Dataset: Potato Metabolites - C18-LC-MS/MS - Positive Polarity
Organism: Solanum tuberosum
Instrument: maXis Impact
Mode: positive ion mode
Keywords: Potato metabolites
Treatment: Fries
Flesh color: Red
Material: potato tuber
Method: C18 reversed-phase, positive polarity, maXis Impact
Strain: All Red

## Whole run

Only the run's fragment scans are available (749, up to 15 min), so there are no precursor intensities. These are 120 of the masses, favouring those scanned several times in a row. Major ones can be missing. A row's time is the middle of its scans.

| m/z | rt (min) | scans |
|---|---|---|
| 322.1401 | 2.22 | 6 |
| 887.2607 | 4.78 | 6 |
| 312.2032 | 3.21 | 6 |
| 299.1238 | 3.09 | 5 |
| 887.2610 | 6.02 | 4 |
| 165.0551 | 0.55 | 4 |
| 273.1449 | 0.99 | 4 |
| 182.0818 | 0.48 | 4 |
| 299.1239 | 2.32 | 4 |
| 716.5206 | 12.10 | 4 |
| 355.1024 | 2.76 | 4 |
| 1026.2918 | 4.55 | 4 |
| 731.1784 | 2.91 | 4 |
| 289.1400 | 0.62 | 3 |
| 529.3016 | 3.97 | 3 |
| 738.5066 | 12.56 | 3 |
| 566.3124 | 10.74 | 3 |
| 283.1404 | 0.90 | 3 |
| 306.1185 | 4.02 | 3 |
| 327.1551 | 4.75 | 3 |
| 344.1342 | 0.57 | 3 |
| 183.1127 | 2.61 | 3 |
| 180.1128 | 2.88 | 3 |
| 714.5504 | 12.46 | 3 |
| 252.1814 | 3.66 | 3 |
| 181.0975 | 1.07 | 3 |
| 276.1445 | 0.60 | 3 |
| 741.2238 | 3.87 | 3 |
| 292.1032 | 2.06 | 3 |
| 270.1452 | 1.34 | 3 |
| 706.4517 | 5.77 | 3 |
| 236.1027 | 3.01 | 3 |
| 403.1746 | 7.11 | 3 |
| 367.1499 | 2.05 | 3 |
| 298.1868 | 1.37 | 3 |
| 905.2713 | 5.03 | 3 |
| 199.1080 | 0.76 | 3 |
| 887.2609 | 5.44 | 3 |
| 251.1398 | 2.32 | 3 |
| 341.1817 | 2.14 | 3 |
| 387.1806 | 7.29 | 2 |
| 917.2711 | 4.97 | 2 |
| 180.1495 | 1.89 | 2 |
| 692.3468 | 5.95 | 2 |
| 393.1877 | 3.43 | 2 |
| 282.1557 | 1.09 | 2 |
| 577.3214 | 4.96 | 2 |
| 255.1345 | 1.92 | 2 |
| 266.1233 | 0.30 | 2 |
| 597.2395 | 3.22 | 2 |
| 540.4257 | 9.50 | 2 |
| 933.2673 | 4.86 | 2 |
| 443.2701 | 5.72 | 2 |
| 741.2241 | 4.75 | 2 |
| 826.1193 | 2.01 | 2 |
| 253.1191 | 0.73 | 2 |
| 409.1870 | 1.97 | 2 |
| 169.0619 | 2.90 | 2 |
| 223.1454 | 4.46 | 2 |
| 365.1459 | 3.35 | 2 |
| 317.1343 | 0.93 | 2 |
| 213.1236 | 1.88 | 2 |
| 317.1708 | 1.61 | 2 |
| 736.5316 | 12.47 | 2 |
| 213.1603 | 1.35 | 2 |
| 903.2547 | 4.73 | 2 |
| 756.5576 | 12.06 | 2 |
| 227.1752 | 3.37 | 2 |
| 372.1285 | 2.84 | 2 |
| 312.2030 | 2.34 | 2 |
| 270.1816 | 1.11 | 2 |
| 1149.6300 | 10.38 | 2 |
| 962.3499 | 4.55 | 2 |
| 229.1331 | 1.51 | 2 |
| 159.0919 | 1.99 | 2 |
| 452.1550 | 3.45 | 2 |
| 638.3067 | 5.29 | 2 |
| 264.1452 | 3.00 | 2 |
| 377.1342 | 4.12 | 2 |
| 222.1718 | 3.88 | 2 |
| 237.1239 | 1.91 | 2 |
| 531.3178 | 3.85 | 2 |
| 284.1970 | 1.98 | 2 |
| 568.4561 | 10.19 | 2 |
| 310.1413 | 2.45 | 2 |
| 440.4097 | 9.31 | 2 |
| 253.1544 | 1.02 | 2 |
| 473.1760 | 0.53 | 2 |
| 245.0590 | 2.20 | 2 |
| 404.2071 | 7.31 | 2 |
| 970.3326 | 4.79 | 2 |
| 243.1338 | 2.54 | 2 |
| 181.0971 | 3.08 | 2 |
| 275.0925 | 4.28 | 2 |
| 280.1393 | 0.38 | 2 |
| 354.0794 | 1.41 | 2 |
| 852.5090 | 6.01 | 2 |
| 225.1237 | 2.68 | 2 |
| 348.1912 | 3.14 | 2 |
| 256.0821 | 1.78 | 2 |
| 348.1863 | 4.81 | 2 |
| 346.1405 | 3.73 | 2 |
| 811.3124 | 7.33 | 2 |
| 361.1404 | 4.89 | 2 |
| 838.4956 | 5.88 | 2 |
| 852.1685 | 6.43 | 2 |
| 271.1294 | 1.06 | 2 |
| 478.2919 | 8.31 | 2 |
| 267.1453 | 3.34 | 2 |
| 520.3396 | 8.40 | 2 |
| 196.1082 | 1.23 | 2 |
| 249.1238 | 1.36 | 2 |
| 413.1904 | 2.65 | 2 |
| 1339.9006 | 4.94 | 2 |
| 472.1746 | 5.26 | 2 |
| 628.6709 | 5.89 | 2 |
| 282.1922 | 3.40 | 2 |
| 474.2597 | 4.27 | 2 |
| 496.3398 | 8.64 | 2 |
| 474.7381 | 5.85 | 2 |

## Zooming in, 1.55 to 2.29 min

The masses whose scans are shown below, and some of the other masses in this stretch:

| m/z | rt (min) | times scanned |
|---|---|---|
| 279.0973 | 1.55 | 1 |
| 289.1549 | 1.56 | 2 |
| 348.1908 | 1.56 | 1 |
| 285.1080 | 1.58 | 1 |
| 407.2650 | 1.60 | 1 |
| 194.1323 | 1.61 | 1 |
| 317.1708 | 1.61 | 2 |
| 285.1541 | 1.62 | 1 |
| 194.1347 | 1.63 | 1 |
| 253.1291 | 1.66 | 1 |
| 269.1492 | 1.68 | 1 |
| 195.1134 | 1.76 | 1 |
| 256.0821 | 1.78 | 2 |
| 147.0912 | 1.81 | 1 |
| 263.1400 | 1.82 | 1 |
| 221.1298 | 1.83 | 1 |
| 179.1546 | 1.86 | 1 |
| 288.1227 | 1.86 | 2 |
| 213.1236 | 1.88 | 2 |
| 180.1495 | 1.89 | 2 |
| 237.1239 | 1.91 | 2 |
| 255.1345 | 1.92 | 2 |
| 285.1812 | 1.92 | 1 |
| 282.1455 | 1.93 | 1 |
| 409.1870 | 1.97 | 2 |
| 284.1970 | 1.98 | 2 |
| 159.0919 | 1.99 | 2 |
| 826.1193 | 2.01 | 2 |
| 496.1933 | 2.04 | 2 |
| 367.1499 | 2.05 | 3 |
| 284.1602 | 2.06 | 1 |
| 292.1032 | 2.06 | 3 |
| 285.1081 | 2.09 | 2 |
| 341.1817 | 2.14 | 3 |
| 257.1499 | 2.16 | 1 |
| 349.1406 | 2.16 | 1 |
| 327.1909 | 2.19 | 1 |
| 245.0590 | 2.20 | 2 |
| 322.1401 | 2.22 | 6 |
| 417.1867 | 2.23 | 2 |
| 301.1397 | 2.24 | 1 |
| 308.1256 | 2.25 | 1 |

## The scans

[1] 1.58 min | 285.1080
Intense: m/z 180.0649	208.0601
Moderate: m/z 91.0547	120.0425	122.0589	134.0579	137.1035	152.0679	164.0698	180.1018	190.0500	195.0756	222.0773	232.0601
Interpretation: Likely formula C12H16N2O6 ([M+H]+, ion C12H17N2O6+).
Ranked candidates for C12H13NO6 [M+NH4]+: Methyl(2-acetoxy-2-(2-carboxy-4-amino-phenyl))acetate, COC(=O)C(OC(C)=O)c1ccc(N)cc1C(=O)O 0.14; other 0.86
Peak formulas, by exact mass: 91.0547 C7H7+; 122.0589 C7H8NO+; 164.0698 C9H10NO2+; 180.0649 C9H10NO3+; 180.1018 C10H14NO2+; 190.0500 C10H8NO3+; 195.0756 C9H11N2O3+; 208.0601 C10H10NO4+; 222.0773 C11H12NO4+; 232.0601 C12H10NO4+

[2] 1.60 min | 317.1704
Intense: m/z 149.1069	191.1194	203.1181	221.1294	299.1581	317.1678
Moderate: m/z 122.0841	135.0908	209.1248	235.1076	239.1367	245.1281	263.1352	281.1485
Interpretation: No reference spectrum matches. No formula scored well. Losses from the precursor: 2 H2O to 281.1485. By mass alone: 149.1069 C9H13N2+.

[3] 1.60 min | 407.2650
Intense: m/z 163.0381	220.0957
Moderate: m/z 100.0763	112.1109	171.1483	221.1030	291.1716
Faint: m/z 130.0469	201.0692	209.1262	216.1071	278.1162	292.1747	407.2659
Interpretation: Likely formula C21H34N4O4 ([M+H]+, ion C21H35N4O4+).
Peak formulas, by exact mass: 100.0763 C5H10NO+; 112.1109 C7H14N+; 163.0381 C9H7O3+; 171.1483 C9H19N2O+; 201.0692 C16H9+; 220.0957 C12H14NO3+; 221.1030 C10H13N4O2+; 291.1716 C16H23N2O3+; 407.2659 C21H35N4O4+ (precursor)

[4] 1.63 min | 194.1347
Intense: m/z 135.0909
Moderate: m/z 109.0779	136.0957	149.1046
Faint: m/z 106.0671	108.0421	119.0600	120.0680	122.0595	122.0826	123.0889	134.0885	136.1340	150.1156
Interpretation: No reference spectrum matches. No formula scored well.

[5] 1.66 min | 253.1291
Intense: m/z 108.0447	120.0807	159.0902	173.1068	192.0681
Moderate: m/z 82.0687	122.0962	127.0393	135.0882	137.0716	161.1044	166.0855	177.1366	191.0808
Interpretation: Best ion formula, uncertain: C11H17N4O3+. A better scan would help confirm this.
Peak formulas, by exact mass: 108.0447 C6H6NO+; 120.0807 C8H10N+; 122.0962 C8H12N+; 127.0393 C6H7O3+; 137.0716 C7H9N2O+; 166.0855 C9H12NO2+; 191.0808 C10H11N2O2+

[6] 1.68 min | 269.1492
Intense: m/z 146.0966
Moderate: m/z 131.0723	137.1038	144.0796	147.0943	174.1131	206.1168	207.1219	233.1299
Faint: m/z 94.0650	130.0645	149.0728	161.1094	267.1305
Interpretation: Best ion formula, uncertain: C13H21N2O4+. Another ion of the same compound would help confirm this.
Peak formulas, by exact mass: 94.0650 C6H8N+; 130.0645 C9H8N+; 131.0723 C9H9N+•; 144.0796 C10H10N+; 146.0966 C10H12N+; 174.1131 C8H16NO3+; 206.1168 C12H16NO2+; 233.1299 C13H17N2O2+

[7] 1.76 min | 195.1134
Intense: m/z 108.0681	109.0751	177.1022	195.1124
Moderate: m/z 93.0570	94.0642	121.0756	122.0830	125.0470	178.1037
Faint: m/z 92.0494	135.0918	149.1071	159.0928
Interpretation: Likely formula C10H14N2O2 ([M+H]+, ion C10H15N2O2+). Likely class: Carboxylic acids and derivatives.
Peak formulas, by exact mass: 92.0494 C6H6N+; 93.0570 C6H7N+•; 94.0642 C6H8N+; 108.0681 C6H8N2+•; 109.0751 C6H9N2+; 121.0756 C7H9N2+; 122.0830 C7H10N2+•; 125.0470 C6H7NO2+•; 135.0918 C8H11N2+; 149.1071 C9H13N2+; 159.0928 C10H11N2+; 177.1022 C10H13N2O+; 195.1124 C10H15N2O2+ (precursor)

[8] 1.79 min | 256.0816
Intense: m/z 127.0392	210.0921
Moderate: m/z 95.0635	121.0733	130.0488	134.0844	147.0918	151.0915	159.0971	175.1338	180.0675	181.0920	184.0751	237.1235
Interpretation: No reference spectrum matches. No formula scored well. Losses from the precursor: C5H7NO3 to 127.0392.

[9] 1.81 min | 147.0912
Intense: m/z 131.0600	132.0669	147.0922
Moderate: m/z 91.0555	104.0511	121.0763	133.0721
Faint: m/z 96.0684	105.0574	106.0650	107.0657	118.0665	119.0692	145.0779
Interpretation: Best ion formula, uncertain: C9H11N2+. Possibly formed in the source.

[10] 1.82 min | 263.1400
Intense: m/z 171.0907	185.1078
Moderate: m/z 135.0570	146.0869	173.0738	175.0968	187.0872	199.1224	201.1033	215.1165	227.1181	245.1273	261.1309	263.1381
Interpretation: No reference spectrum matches. Formula candidates: C14H19N2O3+ 0.82. Under C14H19N2O3+: peaks explained: 245.1273 C14H17N2O2+, 227.1181 C14H15N2O+, 215.1165 C13H15N2O+, 201.1033 C12H13N2O+, 199.1224 C13H15N2+, 187.0872 C11H11N2O+, 185.1078 C12H13N2+, 171.0907 C11H11N2+. Losses from the precursor: 2 H2O to 227.1181.

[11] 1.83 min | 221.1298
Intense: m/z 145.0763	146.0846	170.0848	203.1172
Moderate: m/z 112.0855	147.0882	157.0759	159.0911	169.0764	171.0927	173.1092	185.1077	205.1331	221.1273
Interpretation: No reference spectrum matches. Formula candidates: C12H17N2O2+ 0.55. Under C12H17N2O2+: assigned product ions: 203.1172 C12H15N2O+, 185.1077 C12H13N2+, 171.0927 C11H11N2+, 169.0764 C11H9N2+, 159.0911 C10H11N2+, 157.0759 C10H9N2+, 145.0763 C9H9N2+. Losses from the precursor: 2 H2O to 185.1077.

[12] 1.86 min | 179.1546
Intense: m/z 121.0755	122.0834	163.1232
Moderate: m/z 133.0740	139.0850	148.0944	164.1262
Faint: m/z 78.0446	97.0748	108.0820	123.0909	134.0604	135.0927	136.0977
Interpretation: Likely formula C11H18N2 ([M+H]+, ion C11H19N2+).
Ranked candidates for C11H18N2 [M+H]+: Cc1cnc(C)c(CCC(C)C)n1 0.29; 5-methyl-2,3-dipropylpyrazine, CCCc1ncc(C)nc1CCC 0.12; 2,5-Dimethyl-3-(2-methylbutyl)pyrazine, CCC(C)Cc1nc(C)cnc1C 0.06; other 0.53
Peak formulas, by exact mass: 97.0748 C5H9N2+; 108.0820 C7H10N+; 121.0755 C7H9N2+; 122.0834 C7H10N2+•; 123.0909 C7H11N2+; 135.0927 C8H11N2+; 163.1232 C10H15N2+

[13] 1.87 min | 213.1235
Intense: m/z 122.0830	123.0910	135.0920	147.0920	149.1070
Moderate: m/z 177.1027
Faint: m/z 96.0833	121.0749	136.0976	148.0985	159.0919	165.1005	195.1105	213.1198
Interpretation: Likely formula C10H16N2O3 ([M+H]+, ion C10H17N2O3+).
Ranked candidates for C10H16N2O3 [M+H]+: 4-(5,6-dimethylpyrazin-2-yl)butane-1,2,3-triol, Cc1ncc(CC(O)C(O)CO)nc1C 0.13; Cc1cnc(C)c(CC(O)C(O)CO)n1 (in silico) 0.06; Cc1cnc(CC(O)C(O)CO)c(C)n1 (in silico) 0.03; other 0.78
Peak formulas, by exact mass: 121.0749 C7H9N2+; 122.0830 C7H10N2+•; 123.0910 C7H11N2+; 135.0920 C8H11N2+; 147.0920 C9H11N2+; 148.0985 C9H12N2+•; 149.1070 C9H13N2+; 159.0919 C10H11N2+; 177.1027 C10H13N2O+

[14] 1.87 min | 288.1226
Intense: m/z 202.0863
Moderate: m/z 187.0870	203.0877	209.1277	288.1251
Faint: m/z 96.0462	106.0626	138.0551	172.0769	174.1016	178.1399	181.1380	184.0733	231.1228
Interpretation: Best ion formula, uncertain: C16H18NO4+.
Ranked candidates for C16H17NO4 [M+H]+: flexinine, OC1CC2N3CCC2(c2cc4c(cc2C3)OCO4)C2OC12 0.20; other 0.80
Peak formulas, by exact mass: 138.0551 C7H8NO2+; 172.0769 C11H10NO+; 202.0863 C12H12NO2+; 288.1251 C16H18NO4+ (precursor)

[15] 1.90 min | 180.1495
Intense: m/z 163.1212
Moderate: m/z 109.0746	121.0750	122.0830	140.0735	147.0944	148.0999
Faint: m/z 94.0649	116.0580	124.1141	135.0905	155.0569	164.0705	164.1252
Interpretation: Likely formula C10H17N3 ([M+H]+, ion C10H18N3+).

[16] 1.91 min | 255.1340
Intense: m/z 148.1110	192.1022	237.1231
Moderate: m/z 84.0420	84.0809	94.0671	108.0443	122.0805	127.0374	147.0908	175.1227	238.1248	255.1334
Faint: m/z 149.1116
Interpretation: Likely formula C12H18N2O4 ([M+H]+, ion C12H19N2O4+).
Peak formulas, by exact mass: 84.0809 C5H10N+; 108.0443 C6H6NO+; 122.0805 C4H12NO3+; 147.0908 C9H11N2+; 148.1110 C10H14N+; 175.1227 C11H15N2+; 192.1022 C11H14NO2+; 237.1231 C12H17N2O3+; 255.1334 C12H19N2O4+ (precursor)

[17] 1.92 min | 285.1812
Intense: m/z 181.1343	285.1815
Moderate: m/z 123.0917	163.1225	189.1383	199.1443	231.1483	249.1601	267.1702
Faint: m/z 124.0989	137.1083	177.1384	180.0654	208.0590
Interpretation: Best ion formula, uncertain: C14H25N2O4+. A better scan would help confirm this.
Peak formulas, by exact mass: 123.0917 C7H11N2+; 137.1083 C8H13N2+; 163.1225 C10H15N2+; 177.1384 C11H17N2+; 181.1343 C10H17N2O+; 189.1383 C12H17N2+; 199.1443 C10H19N2O2+; 231.1483 C14H19N2O+; 249.1601 C14H21N2O2+; 267.1702 C14H23N2O3+; 285.1815 C14H25N2O4+ (precursor)

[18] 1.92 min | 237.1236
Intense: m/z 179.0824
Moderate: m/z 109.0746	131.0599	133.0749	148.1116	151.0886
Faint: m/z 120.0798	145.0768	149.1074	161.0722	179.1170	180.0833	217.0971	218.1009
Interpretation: Composition C12H17N2O3+; not identified further.
Peak formulas, by exact mass: 120.0798 C8H10N+; 131.0599 C8H7N2+; 133.0749 C8H9N2+; 145.0768 C9H9N2+; 148.1116 C10H14N+; 149.1074 C9H13N2+; 179.0824 C9H11N2O2+; 179.1170 C10H15N2O+

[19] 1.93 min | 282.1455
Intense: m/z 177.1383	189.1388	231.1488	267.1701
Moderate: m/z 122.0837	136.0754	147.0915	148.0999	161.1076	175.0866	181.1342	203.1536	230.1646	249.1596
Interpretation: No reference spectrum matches. No formula scored well. By mass alone: 147.0915 C9H11N2+.

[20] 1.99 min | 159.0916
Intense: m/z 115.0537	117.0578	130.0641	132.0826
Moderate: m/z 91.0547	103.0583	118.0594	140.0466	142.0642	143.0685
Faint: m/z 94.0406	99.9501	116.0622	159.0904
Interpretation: Best ion formula, uncertain: C10H11N2+. Possibly formed in the source.
Peak formulas, by exact mass: 91.0547 C7H7+; 115.0537 C9H7+; 116.0622 C9H8+•; 117.0578 C8H7N+•; 130.0641 C9H8N+; 142.0642 C10H8N+; 159.0904 C10H11N2+ (precursor)

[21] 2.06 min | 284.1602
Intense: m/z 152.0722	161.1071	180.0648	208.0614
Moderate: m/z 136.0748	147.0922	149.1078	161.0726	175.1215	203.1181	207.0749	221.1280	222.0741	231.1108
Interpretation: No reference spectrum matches. Formula candidates: C13H22N3O4+ 0.69. The first would be C13H21N3O4 as [M+H]+. Under C13H22N3O4+: assigned ions: 221.1280 C12H17N2O2+, 207.0749 C10H11N2O3+, 203.1181 C12H15N2O+, 180.0648 C9H10NO3+, 161.1071 C10H13N2+, 149.1078 C9H13N2+, 147.0922 C9H11N2+, 136.0748 C8H10NO+.

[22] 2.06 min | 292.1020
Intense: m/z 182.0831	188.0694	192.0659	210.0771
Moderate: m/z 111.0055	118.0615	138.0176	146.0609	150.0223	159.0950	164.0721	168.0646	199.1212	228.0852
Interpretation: Composition C11H18NO8+; not identified further. A better scan would help confirm this.

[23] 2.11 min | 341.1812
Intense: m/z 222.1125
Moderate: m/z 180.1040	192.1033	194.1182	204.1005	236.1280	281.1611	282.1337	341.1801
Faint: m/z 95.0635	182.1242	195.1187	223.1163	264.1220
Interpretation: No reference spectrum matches. No formula scored well. Losses from the precursor: C2H4O2 to 281.1611.

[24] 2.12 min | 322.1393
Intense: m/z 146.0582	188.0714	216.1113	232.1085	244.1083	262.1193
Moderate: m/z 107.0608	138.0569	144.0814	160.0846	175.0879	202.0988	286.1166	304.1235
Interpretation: Likely formula C15H19N3O5 ([M+H]+, ion C15H20N3O5+).
Ranked candidates for C15H19N3O5 [M+H]+: Carboquone, COC(COC(N)=O)C1=C(N2CC2)C(=O)C(C)=C(N2CC2)C1=O 0.46; OCC1OC(c2coc3c(N4CCCC4)ncnc23)C(O)C1O 0.05; Cc1ccc(-c2n[nH]c(C3OC(CO)C(O)C(O)C3O)n2)cc1 0.04; other 0.45
Peak formulas, by exact mass: 107.0608 C6H7N2+; 144.0814 C10H10N+; 175.0879 C10H11N2O+; 188.0714 C11H10NO2+; 232.1085 C12H14N3O2+; 244.1083 C13H14N3O2+; 262.1193 C13H16N3O3+; 286.1166 C15H16N3O3+

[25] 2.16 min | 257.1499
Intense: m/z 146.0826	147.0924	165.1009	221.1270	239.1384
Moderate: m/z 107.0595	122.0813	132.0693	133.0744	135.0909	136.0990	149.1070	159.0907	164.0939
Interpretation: Tentatively 4-[5-(3,4-dihydroxybutyl)pyrazin-2-yl]butane-1,2-diol, OCC(O)CCc1cnc(CCC(O)CO)cn1 or a related isomer (C12H20N2O4, [M+H]+). Likely class: Diazines.
Ranked candidates for C12H20N2O4 [M+H]+: 4-[5-(3,4-dihydroxybutyl)pyrazin-2-yl]butane-1,2-diol, OCC(O)CCc1cnc(CCC(O)CO)cn1 0.12; other 0.88
Peak formulas, by exact mass: 107.0595 C6H7N2+; 122.0813 C4H12NO3+; 132.0693 C8H8N2+•; 135.0909 C8H11N2+; 136.0990 C8H12N2+•; 147.0924 C9H11N2+; 149.1070 C9H13N2+; 159.0907 C10H11N2+; 164.0939 C9H12N2O+•; 165.1009 C9H13N2O+; 221.1270 C12H17N2O2+; 239.1384 C12H19N2O3+

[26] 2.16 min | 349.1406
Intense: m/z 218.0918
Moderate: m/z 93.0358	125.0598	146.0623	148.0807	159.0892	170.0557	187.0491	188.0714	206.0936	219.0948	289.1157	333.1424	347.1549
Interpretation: Best ion formula, uncertain: C17H21N2O6+. Another ion of the same compound would help confirm this.

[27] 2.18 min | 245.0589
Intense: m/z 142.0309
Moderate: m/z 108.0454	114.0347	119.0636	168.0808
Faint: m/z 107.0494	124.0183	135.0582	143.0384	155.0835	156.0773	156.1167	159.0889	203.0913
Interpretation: Best ion formula, uncertain: C9H13N2O4S+. A better scan would help confirm this.
Peak formulas, by exact mass: 107.0494 C7H7O+; 108.0454 C6H6NO+; 142.0309 C6H8NOS+

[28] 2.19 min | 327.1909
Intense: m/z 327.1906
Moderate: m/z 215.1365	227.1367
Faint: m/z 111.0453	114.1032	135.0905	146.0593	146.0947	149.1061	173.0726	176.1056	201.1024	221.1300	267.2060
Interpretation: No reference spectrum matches. No formula scored well.

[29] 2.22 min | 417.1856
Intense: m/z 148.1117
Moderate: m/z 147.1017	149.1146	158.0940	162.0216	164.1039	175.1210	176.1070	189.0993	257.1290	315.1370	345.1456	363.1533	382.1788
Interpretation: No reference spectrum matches. No formula scored well. Losses from the precursor: 3 H2O to 363.1533. By mass alone: 148.1117 C10H14N+.

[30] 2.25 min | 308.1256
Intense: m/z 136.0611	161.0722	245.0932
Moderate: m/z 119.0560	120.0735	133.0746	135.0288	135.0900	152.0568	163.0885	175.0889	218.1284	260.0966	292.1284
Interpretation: Best ion formula, uncertain: C17H19NNaO3+. Another ion of the same compound would help confirm this. Much of the strong signal is not assigned to this ion.

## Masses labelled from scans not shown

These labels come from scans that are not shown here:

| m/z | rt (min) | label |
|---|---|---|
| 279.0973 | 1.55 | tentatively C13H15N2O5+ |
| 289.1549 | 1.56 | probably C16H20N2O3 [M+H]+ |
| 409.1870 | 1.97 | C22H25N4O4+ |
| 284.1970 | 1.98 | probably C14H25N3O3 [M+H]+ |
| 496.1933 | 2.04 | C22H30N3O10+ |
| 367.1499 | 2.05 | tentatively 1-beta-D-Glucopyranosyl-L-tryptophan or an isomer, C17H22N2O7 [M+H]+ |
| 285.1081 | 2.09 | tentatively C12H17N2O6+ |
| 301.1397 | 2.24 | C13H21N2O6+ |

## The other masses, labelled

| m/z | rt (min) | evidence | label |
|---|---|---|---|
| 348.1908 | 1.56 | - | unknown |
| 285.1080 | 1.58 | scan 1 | probably C12H16N2O6 [M+H]+ |
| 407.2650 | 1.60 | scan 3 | probably C21H34N4O4 [M+H]+ |
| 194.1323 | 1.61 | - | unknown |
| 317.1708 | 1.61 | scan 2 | unknown |
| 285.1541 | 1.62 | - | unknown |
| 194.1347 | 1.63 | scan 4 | unknown |
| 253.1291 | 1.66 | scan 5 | tentatively C11H17N4O3+ |
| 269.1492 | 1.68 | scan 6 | tentatively C13H21N2O4+ |
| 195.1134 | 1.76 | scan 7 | probably C10H14N2O2 [M+H]+ |
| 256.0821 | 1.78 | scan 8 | unknown |
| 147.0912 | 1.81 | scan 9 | tentatively C9H11N2+ |
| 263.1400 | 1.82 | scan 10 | unknown |
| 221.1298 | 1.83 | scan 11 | unknown |
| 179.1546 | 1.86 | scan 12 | probably C11H18N2 [M+H]+ |
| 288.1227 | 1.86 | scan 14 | tentatively C16H18NO4+ |
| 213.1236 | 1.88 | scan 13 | probably C10H16N2O3 [M+H]+ |
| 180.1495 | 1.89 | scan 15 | probably C10H17N3 [M+H]+ |
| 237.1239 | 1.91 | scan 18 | C12H17N2O3+ |
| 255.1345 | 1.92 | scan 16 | probably C12H18N2O4 [M+H]+ |
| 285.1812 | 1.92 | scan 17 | tentatively C14H25N2O4+ |
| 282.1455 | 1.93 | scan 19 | unknown |
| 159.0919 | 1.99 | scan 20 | tentatively C10H11N2+ |
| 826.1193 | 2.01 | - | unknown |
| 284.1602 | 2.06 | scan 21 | unknown |
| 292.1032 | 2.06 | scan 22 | probably C11H18NO8+ |
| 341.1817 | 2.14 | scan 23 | unknown |
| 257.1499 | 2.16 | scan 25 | tentatively 4-[5-(3,4-dihydroxybutyl)pyrazin-2-yl]butane-1,2-diol or an isomer, C12H20N2O4 [M+H]+ |
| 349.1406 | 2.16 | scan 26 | tentatively C17H21N2O6+ |
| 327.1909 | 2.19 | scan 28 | unknown |
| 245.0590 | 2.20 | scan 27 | tentatively C9H13N2O4S+ |
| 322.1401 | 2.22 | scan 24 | probably C15H19N3O5 [M+H]+ |
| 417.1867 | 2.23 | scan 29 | unknown |
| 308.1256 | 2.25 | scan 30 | tentatively C17H19NNaO3+ (the spectrum may be mixed) |